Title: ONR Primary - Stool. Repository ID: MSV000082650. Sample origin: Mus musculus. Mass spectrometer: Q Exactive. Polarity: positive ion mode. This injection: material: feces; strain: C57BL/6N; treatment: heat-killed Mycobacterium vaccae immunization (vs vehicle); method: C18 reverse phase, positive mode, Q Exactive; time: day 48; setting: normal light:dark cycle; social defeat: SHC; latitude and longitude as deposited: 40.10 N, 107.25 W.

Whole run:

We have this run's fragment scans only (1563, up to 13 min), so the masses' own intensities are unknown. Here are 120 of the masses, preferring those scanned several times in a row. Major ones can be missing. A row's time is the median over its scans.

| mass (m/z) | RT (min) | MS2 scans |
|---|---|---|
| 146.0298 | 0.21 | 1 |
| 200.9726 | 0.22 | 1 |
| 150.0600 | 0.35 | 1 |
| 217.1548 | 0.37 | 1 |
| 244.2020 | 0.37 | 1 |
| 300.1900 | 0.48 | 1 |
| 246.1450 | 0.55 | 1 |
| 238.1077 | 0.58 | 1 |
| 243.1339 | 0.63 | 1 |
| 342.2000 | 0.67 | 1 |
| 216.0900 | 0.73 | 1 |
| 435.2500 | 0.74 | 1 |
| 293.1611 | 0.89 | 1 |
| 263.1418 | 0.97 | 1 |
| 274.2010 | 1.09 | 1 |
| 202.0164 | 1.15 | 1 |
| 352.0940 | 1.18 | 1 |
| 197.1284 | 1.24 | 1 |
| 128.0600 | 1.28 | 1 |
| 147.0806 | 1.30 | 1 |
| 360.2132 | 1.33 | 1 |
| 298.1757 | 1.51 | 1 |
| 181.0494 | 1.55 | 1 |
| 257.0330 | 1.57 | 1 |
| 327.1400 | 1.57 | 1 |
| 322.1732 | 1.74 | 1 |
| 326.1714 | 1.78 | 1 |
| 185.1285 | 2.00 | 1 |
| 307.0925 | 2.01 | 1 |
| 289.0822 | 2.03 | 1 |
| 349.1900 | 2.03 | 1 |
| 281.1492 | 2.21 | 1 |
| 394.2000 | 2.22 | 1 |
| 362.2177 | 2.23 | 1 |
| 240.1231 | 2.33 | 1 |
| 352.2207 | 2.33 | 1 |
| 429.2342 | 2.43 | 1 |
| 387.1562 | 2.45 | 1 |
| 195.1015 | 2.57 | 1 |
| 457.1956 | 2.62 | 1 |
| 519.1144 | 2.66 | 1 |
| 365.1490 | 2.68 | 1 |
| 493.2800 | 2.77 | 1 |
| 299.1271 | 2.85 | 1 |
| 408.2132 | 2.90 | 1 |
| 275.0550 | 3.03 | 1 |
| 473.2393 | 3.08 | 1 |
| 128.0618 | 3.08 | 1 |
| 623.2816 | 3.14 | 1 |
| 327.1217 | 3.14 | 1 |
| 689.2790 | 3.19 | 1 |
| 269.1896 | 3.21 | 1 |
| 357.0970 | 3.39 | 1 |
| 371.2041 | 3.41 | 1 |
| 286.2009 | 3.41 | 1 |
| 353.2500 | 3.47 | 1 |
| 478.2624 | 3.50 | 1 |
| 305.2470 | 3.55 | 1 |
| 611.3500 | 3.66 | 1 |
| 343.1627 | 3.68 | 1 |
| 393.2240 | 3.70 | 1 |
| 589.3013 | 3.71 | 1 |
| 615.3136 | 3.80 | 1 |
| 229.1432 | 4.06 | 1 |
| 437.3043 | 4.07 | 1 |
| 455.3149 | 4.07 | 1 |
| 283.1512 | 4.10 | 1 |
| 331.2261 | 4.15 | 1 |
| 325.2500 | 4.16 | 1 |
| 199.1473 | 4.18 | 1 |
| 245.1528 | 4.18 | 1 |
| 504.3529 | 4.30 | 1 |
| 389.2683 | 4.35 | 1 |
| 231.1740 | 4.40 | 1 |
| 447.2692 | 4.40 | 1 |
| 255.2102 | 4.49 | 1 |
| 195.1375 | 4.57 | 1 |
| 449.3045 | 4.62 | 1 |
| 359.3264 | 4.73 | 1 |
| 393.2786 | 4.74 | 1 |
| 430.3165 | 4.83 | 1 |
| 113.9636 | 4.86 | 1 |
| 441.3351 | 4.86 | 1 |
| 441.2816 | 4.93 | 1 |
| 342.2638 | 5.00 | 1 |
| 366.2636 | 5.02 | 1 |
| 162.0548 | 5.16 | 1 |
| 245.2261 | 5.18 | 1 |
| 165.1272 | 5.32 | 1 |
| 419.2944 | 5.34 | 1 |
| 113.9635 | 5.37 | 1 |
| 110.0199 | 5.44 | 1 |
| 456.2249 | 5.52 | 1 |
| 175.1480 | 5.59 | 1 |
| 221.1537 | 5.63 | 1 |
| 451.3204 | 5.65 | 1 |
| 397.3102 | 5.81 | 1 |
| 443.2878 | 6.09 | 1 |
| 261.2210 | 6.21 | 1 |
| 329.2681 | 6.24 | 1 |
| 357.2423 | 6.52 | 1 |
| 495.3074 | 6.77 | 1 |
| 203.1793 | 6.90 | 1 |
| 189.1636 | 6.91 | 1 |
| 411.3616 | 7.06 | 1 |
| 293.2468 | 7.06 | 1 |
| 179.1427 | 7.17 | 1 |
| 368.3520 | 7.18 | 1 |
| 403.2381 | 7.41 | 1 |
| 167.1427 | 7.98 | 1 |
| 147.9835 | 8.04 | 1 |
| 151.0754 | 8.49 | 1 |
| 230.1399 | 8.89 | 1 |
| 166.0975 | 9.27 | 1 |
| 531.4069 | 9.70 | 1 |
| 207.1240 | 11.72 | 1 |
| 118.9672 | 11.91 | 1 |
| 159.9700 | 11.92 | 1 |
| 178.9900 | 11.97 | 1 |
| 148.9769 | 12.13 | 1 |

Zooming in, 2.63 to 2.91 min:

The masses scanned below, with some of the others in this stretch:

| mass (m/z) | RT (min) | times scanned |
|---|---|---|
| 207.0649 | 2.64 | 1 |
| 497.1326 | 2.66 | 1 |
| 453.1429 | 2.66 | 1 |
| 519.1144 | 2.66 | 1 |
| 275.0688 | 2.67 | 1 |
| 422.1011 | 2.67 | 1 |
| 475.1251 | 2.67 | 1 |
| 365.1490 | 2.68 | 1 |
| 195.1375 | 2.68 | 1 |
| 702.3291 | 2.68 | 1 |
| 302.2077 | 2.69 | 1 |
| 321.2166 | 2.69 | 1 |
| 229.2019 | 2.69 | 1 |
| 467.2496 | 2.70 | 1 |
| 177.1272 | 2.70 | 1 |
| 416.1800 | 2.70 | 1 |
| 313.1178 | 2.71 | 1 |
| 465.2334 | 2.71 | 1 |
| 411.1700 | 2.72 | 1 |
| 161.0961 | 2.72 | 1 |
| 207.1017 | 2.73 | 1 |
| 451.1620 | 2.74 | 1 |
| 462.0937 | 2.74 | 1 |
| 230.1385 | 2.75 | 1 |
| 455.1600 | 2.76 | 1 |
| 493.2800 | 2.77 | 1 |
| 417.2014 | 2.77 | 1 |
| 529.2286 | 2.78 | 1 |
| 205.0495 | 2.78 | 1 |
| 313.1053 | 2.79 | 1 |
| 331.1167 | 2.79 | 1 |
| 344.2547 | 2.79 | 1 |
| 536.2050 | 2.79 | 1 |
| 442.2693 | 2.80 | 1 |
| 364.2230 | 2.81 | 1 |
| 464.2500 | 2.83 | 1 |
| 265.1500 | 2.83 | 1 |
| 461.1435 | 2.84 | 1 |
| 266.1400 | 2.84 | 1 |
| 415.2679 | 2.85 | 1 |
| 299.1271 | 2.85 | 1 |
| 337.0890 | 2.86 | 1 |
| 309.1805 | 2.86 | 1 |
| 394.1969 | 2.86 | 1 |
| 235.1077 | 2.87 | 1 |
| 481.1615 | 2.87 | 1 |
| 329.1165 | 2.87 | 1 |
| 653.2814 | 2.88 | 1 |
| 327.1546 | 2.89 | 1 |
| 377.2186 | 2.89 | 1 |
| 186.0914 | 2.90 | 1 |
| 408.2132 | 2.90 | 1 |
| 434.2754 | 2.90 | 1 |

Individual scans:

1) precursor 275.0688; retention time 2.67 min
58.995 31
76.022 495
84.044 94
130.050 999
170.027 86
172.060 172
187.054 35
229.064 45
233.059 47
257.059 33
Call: The ion is C10H15N2O5S+. Class: Carboxylic acids and derivatives.
Annotated peaks: 76.022: C2H6NS+ | 84.044: C4H6NO+ | 130.050: C5H8NO3+ | 170.027: C7H8NO2S+ | 172.060: C7H10NO4+ | 229.064: C9H13N2O3S+ | 233.059: C8H13N2O4S+

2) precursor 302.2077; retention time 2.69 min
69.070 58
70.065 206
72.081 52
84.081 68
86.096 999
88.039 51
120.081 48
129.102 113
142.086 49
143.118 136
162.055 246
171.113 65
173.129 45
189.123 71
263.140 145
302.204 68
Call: Likely formula C14H27N3O4 ([M+H]+, ion C14H28N3O4+).
Annotated peaks: 69.070: C5H9+ | 70.065: C4H8N+ | 72.081: C4H10N+ | 84.081: C5H10N+ | 86.096: C5H12N+ | 88.039: C3H6NO2+ | 120.081: C8H10N+ | 129.102: C6H13N2O+ | 142.086: C7H12NO2+ | 143.118: C7H15N2O+ | 162.055: C9H8NO2+ | 171.113: C8H15N2O2+ | 173.129: C8H17N2O2+ | 189.123: C8H17N2O3+ | 302.204: C14H28N3O4+ precursor

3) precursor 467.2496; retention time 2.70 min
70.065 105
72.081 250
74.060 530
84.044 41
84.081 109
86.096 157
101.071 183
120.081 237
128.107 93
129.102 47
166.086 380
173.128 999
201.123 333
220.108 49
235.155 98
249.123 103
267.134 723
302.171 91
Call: Likely formula C22H34N4O7 ([M+H]+, ion C22H35N4O7+). Class: Polypeptides.
Annotated peaks: 70.065: C4H8N+ | 72.081: C4H10N+ | 74.060: C3H8NO+ | 84.044: C4H6NO+ | 84.081: C5H10N+ | 86.096: C5H12N+ | 101.071: C4H9N2O+ | 120.081: C8H10N+ | 128.107: C7H14NO+ | 129.102: C6H13N2O+ | 166.086: C9H12NO2+ | 173.128: C8H17N2O2+ | 201.123: C9H17N2O3+ | 220.108: C11H14N3O2+ | 249.123: C13H17N2O3+ | 267.134: C13H19N2O4+ | 302.171: C13H24N3O5+

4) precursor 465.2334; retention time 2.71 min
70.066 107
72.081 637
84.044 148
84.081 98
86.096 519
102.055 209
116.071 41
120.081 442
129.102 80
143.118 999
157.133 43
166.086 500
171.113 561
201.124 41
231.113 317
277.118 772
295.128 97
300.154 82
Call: Likely formula C22H32N4O7 ([M+H]+, ion C22H33N4O7+). Class: Polypeptides.
Annotated peaks: 70.066: C4H8N+ | 72.081: C4H10N+ | 84.044: C4H6NO+ | 84.081: C5H10N+ | 86.096: C5H12N+ | 102.055: C4H8NO2+ | 116.071: C5H10NO2+ | 120.081: C8H10N+ | 129.102: C6H13N2O+ | 143.118: C7H15N2O+ | 157.133: C8H17N2O+ | 166.086: C9H12NO2+ | 171.113: C8H15N2O2+ | 201.124: C9H17N2O3+ | 231.113: C13H15N2O2+ | 277.118: C14H17N2O4+ | 295.128: C14H19N2O5+ | 300.154: C13H22N3O5+
Possible structures for C22H32N4O7 [M+H]+ (probability): CCC(C)C(NC(=O)CN)C(=O)NC(CCC(=O)O)C(=O)NC(Cc1ccccc1)C(=O)O (in silico): 6% | CC(C)CC(NC(=O)CN)C(=O)NC(CCC(=O)O)C(=O)NC(Cc1ccccc1)C(=O)O (in silico): 4% | other: 90%

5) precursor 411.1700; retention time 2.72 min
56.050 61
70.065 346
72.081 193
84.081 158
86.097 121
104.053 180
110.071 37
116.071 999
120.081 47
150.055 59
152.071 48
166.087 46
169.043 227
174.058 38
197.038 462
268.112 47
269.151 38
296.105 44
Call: Fragments with one fitting formula: 116.071 C5H10NO2+, 86.097 C5H12N+, 84.081 C5H10N+, 72.081 C4H10N+, 70.065 C4H8N+, 56.050 C3H6N+. Formula: undetermined. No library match.

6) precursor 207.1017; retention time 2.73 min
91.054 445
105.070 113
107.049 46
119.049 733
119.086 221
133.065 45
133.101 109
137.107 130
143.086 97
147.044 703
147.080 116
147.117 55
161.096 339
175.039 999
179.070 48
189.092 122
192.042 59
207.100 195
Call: The ion is C12H15O3+.
Annotated peaks: 91.054: C7H7+ | 105.070: C8H9+ | 107.049: C7H7O+ | 119.049: C8H7O+ | 119.086: C9H11+ | 133.065: C9H9O+ | 133.101: C10H13+ | 143.086: C11H11+ | 147.044: C9H7O2+ | 147.080: C10H11O+ | 161.096: C11H13O+ | 179.070: C10H11O3+ | 189.092: C12H13O2+ | 207.100: C12H15O3+ precursor

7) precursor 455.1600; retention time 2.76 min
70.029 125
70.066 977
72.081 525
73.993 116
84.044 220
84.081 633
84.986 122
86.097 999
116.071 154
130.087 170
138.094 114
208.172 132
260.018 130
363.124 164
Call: Fragments with one fitting formula: 130.087 C6H12NO2+, 116.071 C5H10NO2+, 86.097 C5H12N+, 84.081 C5H10N+, 84.044 C4H6NO+, 72.081 C4H10N+, 70.066 C4H8N+, 70.029 C3H4NO+. Formula: undetermined. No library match.

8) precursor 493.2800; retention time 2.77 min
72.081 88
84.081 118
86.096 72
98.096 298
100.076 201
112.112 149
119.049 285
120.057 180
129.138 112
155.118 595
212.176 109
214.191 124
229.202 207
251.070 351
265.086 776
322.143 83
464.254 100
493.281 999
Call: [M+H]+ of C28H36N4O4; a weak lead is O=C1C2c3cc(ccc3OC2c2ccc(O)cc2)C2CC(O)=NCCCN1CCCCNCCCN2 or something close to it. Class: 2-arylbenzofuran flavonoids.
Annotated peaks: 72.081: C4H10N+ | 84.081: C5H10N+ | 86.096: C5H12N+ | 98.096: C6H12N+ | 100.076: C5H10NO+ | 112.112: C7H14N+ | 119.049: C8H7O+ | 120.057: C8H8O+• | 129.138: C7H17N2+ | 155.118: C8H15N2O+ | 212.176: C11H22N3O+ | 214.191: C11H24N3O+ | 229.202: C11H25N4O+ | 251.070: C16H11O3+ | 265.086: C17H13O3+ | 322.143: C20H20NO3+ | 464.254: C27H34N3O4+ | 493.281: C28H37N4O4+ precursor
Possible structures for C28H36N4O4 [M+H]+ (probability): O=C1C2c3cc(ccc3OC2c2ccc(O)cc2)C2CC(O)=NCCCN1CCCCNCCCN2: 35% | O=C1CC2NCCCNCCCCN(CCCN1)C(=O)C=Cc1ccc(O)c(c1)Oc1ccc2cc1: 12% | O=C1CC2NCCCNCCCCN(CCCN1)C(=O)C1c3c(cccc32)OC1c1ccc(O)cc1: 11% | O=C1CC2NCCCCNCCCN(CCCN1)C(=O)C1c3cc2ccc3OC1c1ccc(O)cc1: 6% | other: 36%

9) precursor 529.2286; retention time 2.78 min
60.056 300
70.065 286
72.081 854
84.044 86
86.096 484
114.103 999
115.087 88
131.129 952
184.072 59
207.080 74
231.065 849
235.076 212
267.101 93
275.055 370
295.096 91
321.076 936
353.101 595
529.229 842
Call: Tentative composition C26H33N4O8+.
Annotated peaks: 70.065: C4H8N+ | 72.081: C4H10N+ | 84.044: C4H6NO+ | 86.096: C5H12N+ | 114.103: C5H12N3+ | 115.087: C5H11N2O+ | 131.129: C5H15N4+ | 207.080: C15H11O+ | 231.065: C13H11O4+ | 235.076: C16H11O2+ | 267.101: C17H15O3+ | 275.055: C14H11O6+ | 295.096: C18H15O4+ | 321.076: C19H13O5+ | 529.229: C26H33N4O8+ precursor

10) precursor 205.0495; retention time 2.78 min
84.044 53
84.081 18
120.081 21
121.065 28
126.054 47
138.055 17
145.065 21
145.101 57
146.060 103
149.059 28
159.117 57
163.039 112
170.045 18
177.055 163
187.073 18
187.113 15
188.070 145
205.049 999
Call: Losses from the precursor: CO to 177.055, C2H2O to 163.039. Fragments with one fitting formula: 84.044 C4H6NO+. Formula: undetermined. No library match.

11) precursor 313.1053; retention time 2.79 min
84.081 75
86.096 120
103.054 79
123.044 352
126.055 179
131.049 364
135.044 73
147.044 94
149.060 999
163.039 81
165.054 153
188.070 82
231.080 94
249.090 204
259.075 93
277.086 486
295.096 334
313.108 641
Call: Losses from the precursor: H2O to 295.096, 2 H2O to 277.086, CH2O2 + H2O to 249.090. Fragments with one fitting formula: 126.055 C6H8NO2+, 103.054 C8H7+, 86.096 C5H12N+, 84.081 C5H10N+. Ranked ion formulas (unconfirmed): C10H21N2O7S+ 0.43. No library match.

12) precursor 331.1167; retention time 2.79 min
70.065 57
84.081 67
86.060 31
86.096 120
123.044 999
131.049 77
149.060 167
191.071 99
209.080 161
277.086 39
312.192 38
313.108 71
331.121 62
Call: Fragments with one fitting formula: 123.044 C7H7O2+, 86.096 C5H12N+, 84.081 C5H10N+, 70.065 C4H8N+. Formula: undetermined. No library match.

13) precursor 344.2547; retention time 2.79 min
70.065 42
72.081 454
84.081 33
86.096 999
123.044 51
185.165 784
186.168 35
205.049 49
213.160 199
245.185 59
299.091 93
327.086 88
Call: Likely formula C17H33N3O4 ([M+H]+, ion C17H34N3O4+). Class: Polypeptides.
Annotated peaks: 70.065: C4H8N+ | 72.081: C4H10N+ | 86.096: C5H12N+ | 123.044: C7H7O2+ | 185.165: C10H21N2O+ | 213.160: C11H21N2O2+ | 245.185: C12H25N2O3+
Possible structures for C17H33N3O4 [M+H]+ (probability): Val-Ile-Ile, CCC(C)C(NC(=O)C(NC(=O)C(N)C(C)C)C(C)CC)C(=O)O: 6% | Val-Ile-Leu, CCC(C)C(NC(=O)C(N)C(C)C)C(=O)NC(CC(C)C)C(=O)O: 4% | Val-Leu-Ile, CCC(C)C(NC(=O)C(CC(C)C)NC(=O)C(N)C(C)C)C(=O)O: 3% | other: 87%

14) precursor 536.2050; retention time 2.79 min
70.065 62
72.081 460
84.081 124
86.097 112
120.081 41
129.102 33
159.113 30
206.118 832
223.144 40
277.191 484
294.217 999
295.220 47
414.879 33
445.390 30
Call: Likely formula C25H33N3O8S ([M+H]+, ion C25H34N3O8S+).
Annotated peaks: 70.065: C4H8N+ | 72.081: C4H10N+ | 84.081: C5H10N+ | 86.097: C5H12N+ | 120.081: C8H10N+ | 206.118: C12H16NO2+ | 223.144: C12H19N2O2+ | 277.191: C16H25N2O2+ | 294.217: C16H28N3O2+

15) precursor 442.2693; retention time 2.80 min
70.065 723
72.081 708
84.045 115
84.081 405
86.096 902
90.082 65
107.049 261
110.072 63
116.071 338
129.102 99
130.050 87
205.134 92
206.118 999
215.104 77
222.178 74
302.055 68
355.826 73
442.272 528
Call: Likely formula C25H35N3O4 ([M+H]+, ion C25H36N3O4+). Class: Phenols.
Annotated peaks: 70.065: C4H8N+ | 72.081: C4H10N+ | 84.045: C4H6NO+ | 84.081: C5H10N+ | 86.096: C5H12N+ | 107.049: C7H7O+ | 110.072: C5H8N3+ | 116.071: C5H10NO2+ | 129.102: C6H13N2O+ | 130.050: C5H8NO3+ | 205.134: C12H17N2O+ | 206.118: C12H16NO2+ | 215.104: C9H15N2O4+ | 442.272: C25H36N3O4+ precursor
Possible structures for C25H35N3O4 [M+H]+ (probability): NCCCCN(CCCNC(=O)CCc1ccc(O)cc1)C(=O)CCc1ccc(O)cc1 (in silico): 9% | O=C(CCc1ccc(O)cc1)NCCCCNCCCNC(=O)CCc1ccc(O)cc1 (in silico): 5% | other: 86%

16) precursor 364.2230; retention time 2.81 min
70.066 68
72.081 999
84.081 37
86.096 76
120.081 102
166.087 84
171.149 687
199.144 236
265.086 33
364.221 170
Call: Likely Val-Val-Phe, CC(C)C(N)C(=O)NC(C(=O)NC(Cc1ccccc1)C(=O)O)C(C)C or a close isomer (C19H29N3O4, [M+H]+). Class: Polypeptides.
Annotated peaks: 70.066: C4H8N+ | 72.081: C4H10N+ | 86.096: C5H12N+ | 120.081: C8H10N+ | 166.087: C9H12NO2+ | 171.149: C9H19N2O+ | 199.144: C10H19N2O2+ | 364.221: C19H30N3O4+ precursor

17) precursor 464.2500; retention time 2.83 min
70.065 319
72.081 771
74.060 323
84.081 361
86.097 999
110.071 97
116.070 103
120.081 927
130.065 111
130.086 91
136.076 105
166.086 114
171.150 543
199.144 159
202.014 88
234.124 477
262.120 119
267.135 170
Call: Elutes with scan 15, and the two masses fit one molecule, C25H35N3O4, as [M+H]+ there and [M+Na]+ here. Going by this scan only: Likely formula C22H33N5O6 ([M+H]+, ion C22H34N5O6+). Class: Polypeptides. A better scan would help confirm this.
Annotated peaks: 70.065: C4H8N+ | 72.081: C4H10N+ | 74.060: C3H8NO+ | 84.081: C5H10N+ | 86.097: C5H12N+ | 110.071: C5H8N3+ | 116.070: C5H10NO2+ | 120.081: C8H10N+ | 130.065: C9H8N+ | 130.086: C6H12NO2+ | 136.076: C8H10NO+ | 166.086: C9H12NO2+ | 171.150: C9H19N2O+ | 199.144: C10H19N2O2+ | 234.124: C12H16N3O2+ | 262.120: C15H18O4+• | 267.135: C13H19N2O4+
Possible structures for C22H33N5O6 [M+H]+ (probability): CC(C)CC(NC(=O)C(Cc1ccccc1)NC(=O)C(N)CC(N)=O)C(=O)NC(C)C(=O)O (in silico): 10% | CCC(C)C(NC(=O)C(Cc1ccccc1)NC(=O)C(N)CC(N)=O)C(=O)NC(C)C(=O)O (in silico): 5% | other: 85%

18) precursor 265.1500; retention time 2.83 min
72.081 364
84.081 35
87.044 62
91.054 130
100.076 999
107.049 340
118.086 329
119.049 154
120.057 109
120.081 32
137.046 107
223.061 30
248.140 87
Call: Fragments with one fitting formula: 118.086 C5H12NO2+, 100.076 C5H10NO+, 72.081 C4H10N+. Ranked ion formulas (unconfirmed): C9H21N4O5+ 0.28. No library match.

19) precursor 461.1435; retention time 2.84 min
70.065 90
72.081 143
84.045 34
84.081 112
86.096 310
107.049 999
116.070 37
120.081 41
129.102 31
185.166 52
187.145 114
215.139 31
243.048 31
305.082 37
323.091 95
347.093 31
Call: Fragments with one fitting formula: 107.049 C7H7O+, 86.096 C5H12N+, 84.081 C5H10N+, 72.081 C4H10N+, 70.065 C4H8N+. Formula: undetermined. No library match.

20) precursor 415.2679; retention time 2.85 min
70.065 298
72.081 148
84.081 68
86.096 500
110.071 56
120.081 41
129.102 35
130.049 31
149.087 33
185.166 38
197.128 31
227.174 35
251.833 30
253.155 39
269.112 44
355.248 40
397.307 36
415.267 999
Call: Fragments with one fitting formula: 130.049 C5H8NO3+, 129.102 C6H13N2O+, 120.081 C8H10N+, 110.071 C5H8N3+, 86.096 C5H12N+, 84.081 C5H10N+, 72.081 C4H10N+, 70.065 C4H8N+. Formula: undetermined. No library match.

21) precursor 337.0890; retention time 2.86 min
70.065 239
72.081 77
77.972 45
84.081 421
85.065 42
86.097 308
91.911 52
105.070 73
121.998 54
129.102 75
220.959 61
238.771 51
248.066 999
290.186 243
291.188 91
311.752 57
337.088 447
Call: Fragments with one fitting formula: 105.070 C8H9+, 86.097 C5H12N+, 84.081 C5H10N+, 72.081 C4H10N+, 70.065 C4H8N+. Formula: undetermined. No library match.

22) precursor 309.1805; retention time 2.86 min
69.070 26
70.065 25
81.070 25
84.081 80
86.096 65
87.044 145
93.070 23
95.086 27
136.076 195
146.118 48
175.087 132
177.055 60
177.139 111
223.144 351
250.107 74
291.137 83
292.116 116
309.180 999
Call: Likely formula C16H24N2O4 ([M+H]+, ion C16H25N2O4+). Class: Carboxylic acids and derivatives. A better scan would help confirm this.
Annotated peaks: 69.070: C5H9+ | 70.065: C4H8N+ | 81.070: C6H9+ | 84.081: C5H10N+ | 86.096: C5H12N+ | 87.044: C4H7O2+ | 93.070: C7H9+ | 95.086: C7H11+ | 136.076: C8H10NO+ | 146.118: C7H16NO2+ | 175.087: C10H11N2O+ | 177.055: C10H9O3+ | 177.139: C11H17N2+ | 223.144: C12H19N2O2+ | 250.107: C13H16NO4+ | 309.180: C16H25N2O4+ precursor
Possible structures for C16H24N2O4 [M+H]+ (probability): COC(=O)C(CC(C)C)NC(=O)C(N)Cc1ccc(O)cc1 (in silico): 19% | other: 81%

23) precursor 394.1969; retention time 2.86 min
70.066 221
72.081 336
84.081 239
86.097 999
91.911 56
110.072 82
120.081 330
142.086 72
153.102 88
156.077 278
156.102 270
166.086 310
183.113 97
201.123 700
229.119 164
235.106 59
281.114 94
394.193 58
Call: Likely formula C19H27N3O6 ([M+H]+, ion C19H28N3O6+).
Annotated peaks: 70.066: C4H8N+ | 72.081: C4H10N+ | 84.081: C5H10N+ | 86.097: C5H12N+ | 110.072: C5H8N3+ | 120.081: C8H10N+ | 142.086: C7H12NO2+ | 153.102: C8H13N2O+ | 156.077: C6H10N3O2+ | 156.102: C8H14NO2+ | 166.086: C9H12NO2+ | 183.113: C9H15N2O2+ | 201.123: C9H17N2O3+ | 229.119: C10H17N2O4+ | 281.114: C13H17N2O5+ | 394.193: C19H28N3O6+ precursor

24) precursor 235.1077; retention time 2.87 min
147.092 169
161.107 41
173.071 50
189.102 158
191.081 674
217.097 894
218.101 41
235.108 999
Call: [M+H]+ of C12H14N2O3; best candidate, uncertain: 4-(2-hydroxyethyl)-6,7-dimethyl-1H-quinoxaline-2,3-dione, Cc1cc2[nH]c(=O)c(=O)n(CCO)c2cc1C.
Annotated peaks: 147.092: C9H11N2+ | 161.107: C10H13N2+ | 173.071: C10H9N2O+ | 189.102: C11H13N2O+ | 191.081: C10H11N2O2+ | 217.097: C12H13N2O2+ | 235.108: C12H15N2O3+ precursor
Possible structures for C12H14N2O3 [M+H]+ (probability): 4-(2-hydroxyethyl)-6,7-dimethyl-1H-quinoxaline-2,3-dione, Cc1cc2[nH]c(=O)c(=O)n(CCO)c2cc1C: 56% | other: 44%

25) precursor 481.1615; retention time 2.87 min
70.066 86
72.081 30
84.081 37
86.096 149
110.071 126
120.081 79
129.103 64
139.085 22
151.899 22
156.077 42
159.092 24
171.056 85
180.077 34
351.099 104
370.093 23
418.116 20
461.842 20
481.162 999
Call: Fragments with one fitting formula: 159.092 C10H11N2+, 129.103 C6H13N2O+, 120.081 C8H10N+, 110.071 C5H8N3+, 86.096 C5H12N+, 84.081 C5H10N+, 72.081 C4H10N+, 70.066 C4H8N+. Formula: undetermined. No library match.

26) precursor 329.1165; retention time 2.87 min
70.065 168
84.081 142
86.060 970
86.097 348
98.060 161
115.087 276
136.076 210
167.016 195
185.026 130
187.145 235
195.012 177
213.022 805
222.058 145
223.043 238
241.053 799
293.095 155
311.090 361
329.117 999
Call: Tentative composition C14H21N2O5S+.
Annotated peaks: 70.065: C4H8N+ | 84.081: C5H10N+ | 86.060: C4H8NO+ | 86.097: C5H12N+ | 98.060: C5H8NO+ | 115.087: C5H11N2O+ | 136.076: C8H10NO+ | 167.016: C8H7O2S+ | 185.026: C8H9O3S+ | 195.012: C9H7O3S+ | 213.022: C9H9O4S+ | 222.058: C11H12NO2S+ | 223.043: C11H11O3S+ | 241.053: C11H13O4S+ | 293.095: C14H17N2O3S+ | 329.117: C14H21N2O5S+ precursor

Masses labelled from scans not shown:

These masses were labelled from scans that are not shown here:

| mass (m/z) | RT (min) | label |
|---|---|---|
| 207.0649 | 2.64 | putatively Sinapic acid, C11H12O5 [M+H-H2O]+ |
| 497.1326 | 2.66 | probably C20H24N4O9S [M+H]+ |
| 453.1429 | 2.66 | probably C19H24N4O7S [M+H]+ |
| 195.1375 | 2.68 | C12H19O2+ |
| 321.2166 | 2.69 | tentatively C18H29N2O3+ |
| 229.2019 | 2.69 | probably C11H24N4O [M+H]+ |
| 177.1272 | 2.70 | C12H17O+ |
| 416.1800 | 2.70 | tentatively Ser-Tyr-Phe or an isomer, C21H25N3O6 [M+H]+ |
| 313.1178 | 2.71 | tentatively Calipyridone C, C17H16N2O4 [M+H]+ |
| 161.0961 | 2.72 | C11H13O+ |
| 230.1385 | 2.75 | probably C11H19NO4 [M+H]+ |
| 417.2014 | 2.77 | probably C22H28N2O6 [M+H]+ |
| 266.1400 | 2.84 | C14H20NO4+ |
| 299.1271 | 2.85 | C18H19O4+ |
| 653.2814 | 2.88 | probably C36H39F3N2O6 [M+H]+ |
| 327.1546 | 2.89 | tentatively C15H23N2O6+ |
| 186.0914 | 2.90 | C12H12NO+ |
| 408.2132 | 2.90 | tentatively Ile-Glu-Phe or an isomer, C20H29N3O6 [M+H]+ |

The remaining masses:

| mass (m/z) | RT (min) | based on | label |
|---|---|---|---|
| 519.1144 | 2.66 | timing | probably [M+Na]+ of the molecule that gives 497.1326 (C20H24N4O9S) |
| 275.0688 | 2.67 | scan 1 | C10H15N2O5S+ |
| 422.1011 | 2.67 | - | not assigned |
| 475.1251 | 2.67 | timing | probably [M+Na]+ of the molecule that gives 453.1429 (C19H24N4O7S) |
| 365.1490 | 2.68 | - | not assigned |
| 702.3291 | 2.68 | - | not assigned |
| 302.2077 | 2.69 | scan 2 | probably C14H27N3O4 [M+H]+ |
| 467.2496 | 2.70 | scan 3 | probably C22H34N4O7 [M+H]+ |
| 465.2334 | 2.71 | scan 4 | probably C22H32N4O7 [M+H]+ |
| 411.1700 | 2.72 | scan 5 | not assigned |
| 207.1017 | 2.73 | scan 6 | C12H15O3+ |
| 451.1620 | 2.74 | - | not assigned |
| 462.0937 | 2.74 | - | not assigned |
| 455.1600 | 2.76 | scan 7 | not assigned |
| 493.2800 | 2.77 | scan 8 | tentatively O=C1C2c3cc(ccc3OC2c2ccc(O)cc2)C2CC(O)=NCCCN1CCCCNCCCN2 or an isomer, C28H36N4O4 [M+H]+ |
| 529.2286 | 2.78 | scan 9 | tentatively C26H33N4O8+ |
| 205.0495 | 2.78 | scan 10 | not assigned |
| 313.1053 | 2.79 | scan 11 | not assigned |
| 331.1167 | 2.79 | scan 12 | not assigned |
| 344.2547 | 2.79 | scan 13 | probably C17H33N3O4 [M+H]+ |
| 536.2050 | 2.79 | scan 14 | probably C25H33N3O8S [M+H]+ |
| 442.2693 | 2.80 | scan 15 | probably C25H35N3O4 [M+H]+ |
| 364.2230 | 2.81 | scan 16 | likely Val-Val-Phe or an isomer, C19H29N3O4 [M+H]+ |
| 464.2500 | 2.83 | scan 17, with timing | probably C22H33N5O6 [M+H]+, though it may just be [M+Na]+ of the molecule that gives 442.2693 (C25H35N3O4) |
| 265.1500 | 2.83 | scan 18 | not assigned |
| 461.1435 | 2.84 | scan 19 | not assigned |
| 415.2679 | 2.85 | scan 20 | not assigned |
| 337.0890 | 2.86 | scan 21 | not assigned |
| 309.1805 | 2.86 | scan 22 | probably C16H24N2O4 [M+H]+ |
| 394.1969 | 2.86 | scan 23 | probably C19H27N3O6 [M+H]+ |
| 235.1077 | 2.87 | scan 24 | tentatively 4-(2-hydroxyethyl)-6,7-dimethyl-1H-quinoxaline-2,3-dione, C12H14N2O3 [M+H]+ |
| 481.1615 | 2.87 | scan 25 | not assigned |
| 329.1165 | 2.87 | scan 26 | tentatively C14H21N2O5S+ |
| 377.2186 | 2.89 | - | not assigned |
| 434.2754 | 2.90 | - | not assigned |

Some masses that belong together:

- At 2.66 min, 2 masses probably come from one molecule, C20H24N4O9S: 497.1326 [M+H]+ and 519.1144 [M+Na]+.
- At 2.66 min, 2 masses probably come from one molecule, C19H24N4O7S: 453.1429 [M+H]+ and 475.1251 [M+Na]+.